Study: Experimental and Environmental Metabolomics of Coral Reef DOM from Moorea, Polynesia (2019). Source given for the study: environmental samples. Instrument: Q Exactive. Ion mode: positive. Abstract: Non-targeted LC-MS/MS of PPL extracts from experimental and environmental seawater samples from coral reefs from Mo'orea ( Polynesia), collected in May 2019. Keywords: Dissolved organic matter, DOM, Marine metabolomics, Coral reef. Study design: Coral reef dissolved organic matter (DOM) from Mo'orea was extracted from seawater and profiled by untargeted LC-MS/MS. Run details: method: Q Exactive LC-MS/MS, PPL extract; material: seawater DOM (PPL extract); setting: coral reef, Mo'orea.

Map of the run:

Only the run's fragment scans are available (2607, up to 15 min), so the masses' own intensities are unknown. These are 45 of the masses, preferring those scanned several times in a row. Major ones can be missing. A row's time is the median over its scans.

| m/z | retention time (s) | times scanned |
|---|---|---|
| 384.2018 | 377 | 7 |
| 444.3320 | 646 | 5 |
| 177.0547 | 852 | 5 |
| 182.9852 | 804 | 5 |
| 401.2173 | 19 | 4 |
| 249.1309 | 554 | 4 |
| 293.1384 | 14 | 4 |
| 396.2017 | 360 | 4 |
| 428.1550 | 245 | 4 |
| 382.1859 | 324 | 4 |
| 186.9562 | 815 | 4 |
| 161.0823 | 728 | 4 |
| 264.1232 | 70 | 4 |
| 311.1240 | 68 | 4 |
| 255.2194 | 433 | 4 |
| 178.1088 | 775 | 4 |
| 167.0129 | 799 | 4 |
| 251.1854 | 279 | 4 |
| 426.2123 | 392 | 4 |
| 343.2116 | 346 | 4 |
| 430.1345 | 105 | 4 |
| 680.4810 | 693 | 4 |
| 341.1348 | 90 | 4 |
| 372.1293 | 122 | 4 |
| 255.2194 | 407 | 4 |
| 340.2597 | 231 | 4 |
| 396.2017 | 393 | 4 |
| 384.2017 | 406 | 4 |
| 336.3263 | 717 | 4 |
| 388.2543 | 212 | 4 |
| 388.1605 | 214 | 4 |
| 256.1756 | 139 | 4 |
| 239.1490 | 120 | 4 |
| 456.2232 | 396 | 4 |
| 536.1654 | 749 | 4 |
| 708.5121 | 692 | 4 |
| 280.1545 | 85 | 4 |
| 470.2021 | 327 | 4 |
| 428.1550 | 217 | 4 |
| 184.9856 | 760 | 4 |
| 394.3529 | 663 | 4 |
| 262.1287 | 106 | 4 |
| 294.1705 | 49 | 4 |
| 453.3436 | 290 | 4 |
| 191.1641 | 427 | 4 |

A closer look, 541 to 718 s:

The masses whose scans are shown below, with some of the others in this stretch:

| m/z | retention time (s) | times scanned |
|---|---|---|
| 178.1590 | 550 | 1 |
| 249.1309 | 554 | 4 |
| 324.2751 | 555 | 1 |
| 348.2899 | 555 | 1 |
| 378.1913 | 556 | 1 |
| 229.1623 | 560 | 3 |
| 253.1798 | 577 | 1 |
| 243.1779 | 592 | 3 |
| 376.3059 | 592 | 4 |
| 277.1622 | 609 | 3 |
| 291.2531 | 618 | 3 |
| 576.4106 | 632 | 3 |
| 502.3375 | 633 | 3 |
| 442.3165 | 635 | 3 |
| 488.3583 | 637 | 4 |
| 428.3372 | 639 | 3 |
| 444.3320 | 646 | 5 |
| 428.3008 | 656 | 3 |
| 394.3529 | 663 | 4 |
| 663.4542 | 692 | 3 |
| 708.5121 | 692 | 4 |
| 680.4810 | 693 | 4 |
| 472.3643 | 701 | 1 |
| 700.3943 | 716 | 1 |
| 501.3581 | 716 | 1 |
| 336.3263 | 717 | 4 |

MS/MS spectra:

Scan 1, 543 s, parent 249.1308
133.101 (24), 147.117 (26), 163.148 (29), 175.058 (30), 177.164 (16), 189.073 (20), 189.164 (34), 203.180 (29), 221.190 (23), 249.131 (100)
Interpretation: Best ion formula, uncertain: C15H21OS+. A better scan would help confirm this.
Peaks: 133.101: C10H13+; 147.117: C11H15+; 163.148: C12H19+; 175.058: C11H11S+; 177.164: C13H21+; 189.073: C12H13S+; 189.164: C14H21+; 249.131: precursor

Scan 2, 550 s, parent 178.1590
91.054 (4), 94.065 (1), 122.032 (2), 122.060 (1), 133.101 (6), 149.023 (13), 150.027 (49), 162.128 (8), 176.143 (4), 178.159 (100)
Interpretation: Ion formula C12H20N+; adduct and structure open.

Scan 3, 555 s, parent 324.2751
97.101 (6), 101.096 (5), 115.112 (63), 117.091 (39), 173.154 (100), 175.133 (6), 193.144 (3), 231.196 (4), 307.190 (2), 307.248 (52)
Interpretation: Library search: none. No formula scored well. Mass differences fit NH3 to 307.248. By mass alone: 117.091 C6H13O2+, 115.112 C7H15O+, 101.096 C6H13O+, 97.101 C7H13+.

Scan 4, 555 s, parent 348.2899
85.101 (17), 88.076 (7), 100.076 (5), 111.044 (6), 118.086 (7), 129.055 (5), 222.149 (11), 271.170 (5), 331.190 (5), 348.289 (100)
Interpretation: Best ion formula, uncertain: C22H38NO2+.
Peaks: 85.101: C6H13+; 88.076: C4H10NO+; 100.076: C5H10NO+; 111.044: C6H7O2+; 118.086: C5H12NO2+; 222.149: C13H20NO2+; 348.289: precursor

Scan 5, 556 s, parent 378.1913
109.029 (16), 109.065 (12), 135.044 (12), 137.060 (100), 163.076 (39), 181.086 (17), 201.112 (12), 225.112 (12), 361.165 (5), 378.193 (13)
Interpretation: Tentatively Dibenzo-18-crown-6, c1ccc2c(c1)OCCOCCOc1ccccc1OCCOCCO2 (C20H24O6, [M+NH4]+).
Peaks: 109.029: C6H5O2+; 109.065: C7H9O+; 135.044: C8H7O2+; 137.060: C8H9O2+; 163.076: C10H11O2+; 181.086: C10H13O3+; 201.112: C10H17O4+; 225.112: C12H17O4+; 361.165: C20H25O6+; 378.193: precursor
Chance of each structure for C20H24O6 [M+NH4]+: 0.69 Dibenzo-18-crown-6, c1ccc2c(c1)OCCOCCOc1ccccc1OCCOCCO2; 0.07 c1ccc2c(c1)OCCOCCOCCOc1ccccc1OCCO2; 0.24 other

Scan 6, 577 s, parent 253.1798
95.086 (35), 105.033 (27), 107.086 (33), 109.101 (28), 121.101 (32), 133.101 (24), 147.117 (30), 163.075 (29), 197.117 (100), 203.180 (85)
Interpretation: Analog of b-Caryophyllene oxide (C=C1CCC2OC2(C)CCC2C1CC2(C)C); mass difference +31.9898, +O2. So [M+H]+ of C15H24O3. Treat the relationship as a lead only.
Peaks: 95.086: C7H11+; 107.086: C8H11+; 109.101: C8H13+; 121.101: C9H13+; 133.101: C10H13+; 147.117: C11H15+; 197.117: C11H17O3+

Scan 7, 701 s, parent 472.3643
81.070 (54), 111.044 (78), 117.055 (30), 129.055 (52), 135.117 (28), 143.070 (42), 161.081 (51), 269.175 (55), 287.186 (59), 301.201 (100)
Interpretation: Best ion formula, uncertain: C26H50NO6+.
Peaks: 81.070: C6H9+; 111.044: C6H7O2+; 117.055: C5H9O3+; 129.055: C6H9O3+; 135.117: C10H15+; 143.070: C7H11O3+; 161.081: C7H13O4+; 269.175: C15H25O4+; 287.186: C15H27O5+; 301.201: C16H29O5+

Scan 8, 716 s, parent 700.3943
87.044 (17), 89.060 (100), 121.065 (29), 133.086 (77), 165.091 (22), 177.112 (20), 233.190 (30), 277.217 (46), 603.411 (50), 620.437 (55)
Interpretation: Ion formula C32H62NO13S+; adduct and structure open.
Peaks: 87.044: C4H7O2+; 89.060: C4H9O2+; 121.065: C8H9O+; 133.086: C6H13O3+; 165.091: C10H13O2+; 177.112: C8H17O4+; 233.190: C16H25O+; 277.217: C18H29O2+; 603.411: C32H59O10+; 620.437: C32H62NO10+

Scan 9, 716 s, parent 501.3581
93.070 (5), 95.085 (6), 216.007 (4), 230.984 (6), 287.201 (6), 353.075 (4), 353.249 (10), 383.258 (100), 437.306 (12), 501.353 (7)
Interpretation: Ion formula C31H49O5+; adduct and structure open.
Peaks: 93.070: C7H9+; 95.085: C7H11+; 287.201: C19H27O2+; 353.249: C24H33O2+; 383.258: C25H35O3+; 437.306: C29H41O3+; 501.353: precursor

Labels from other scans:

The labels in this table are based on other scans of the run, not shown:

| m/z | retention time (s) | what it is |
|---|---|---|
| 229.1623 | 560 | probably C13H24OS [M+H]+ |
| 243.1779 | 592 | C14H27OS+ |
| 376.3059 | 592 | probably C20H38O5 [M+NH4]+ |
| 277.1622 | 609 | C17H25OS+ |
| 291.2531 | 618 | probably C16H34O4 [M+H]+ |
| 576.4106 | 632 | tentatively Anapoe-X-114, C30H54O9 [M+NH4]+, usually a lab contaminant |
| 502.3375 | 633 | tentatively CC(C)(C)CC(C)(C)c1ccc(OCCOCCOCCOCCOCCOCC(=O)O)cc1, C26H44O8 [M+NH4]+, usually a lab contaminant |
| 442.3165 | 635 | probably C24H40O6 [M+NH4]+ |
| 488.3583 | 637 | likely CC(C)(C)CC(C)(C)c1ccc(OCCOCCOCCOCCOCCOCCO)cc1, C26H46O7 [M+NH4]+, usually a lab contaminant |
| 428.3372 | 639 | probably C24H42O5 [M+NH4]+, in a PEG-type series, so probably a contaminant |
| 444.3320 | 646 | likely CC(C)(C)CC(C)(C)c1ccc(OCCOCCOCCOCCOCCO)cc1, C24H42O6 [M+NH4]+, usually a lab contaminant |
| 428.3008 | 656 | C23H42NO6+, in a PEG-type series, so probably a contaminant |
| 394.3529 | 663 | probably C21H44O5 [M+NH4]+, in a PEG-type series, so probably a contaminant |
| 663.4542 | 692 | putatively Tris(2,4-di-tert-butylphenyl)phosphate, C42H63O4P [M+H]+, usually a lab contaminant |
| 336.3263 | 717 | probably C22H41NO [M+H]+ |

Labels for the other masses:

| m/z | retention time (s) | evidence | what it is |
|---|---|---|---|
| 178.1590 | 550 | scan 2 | probably C12H20N+ |
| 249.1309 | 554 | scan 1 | tentatively C15H21OS+ |
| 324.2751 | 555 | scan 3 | no label |
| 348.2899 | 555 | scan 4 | tentatively C22H38NO2+ |
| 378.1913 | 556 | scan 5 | tentatively Dibenzo-18-crown-6, C20H24O6 [M+NH4]+, usually a lab contaminant |
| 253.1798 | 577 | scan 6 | probably C15H24O3 [M+H]+ |
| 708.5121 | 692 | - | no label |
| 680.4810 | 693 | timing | probably [M+NH4]+ of the molecule that gives 663.4542 (putatively Tris(2,4-di-tert-butylphenyl)phosphate), usually a lab contaminant |
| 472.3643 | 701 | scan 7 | tentatively C26H50NO6+ |
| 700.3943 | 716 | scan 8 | C32H62NO13S+ |
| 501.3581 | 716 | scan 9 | C31H49O5+ |

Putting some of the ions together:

- At 692 s, 2 masses probably come from one molecule, putatively Tris(2,4-di-tert-butylphenyl)phosphate (C42H63O4P), usually a lab contaminant: 663.4542 [M+H]+ and 680.4810 [M+NH4]+.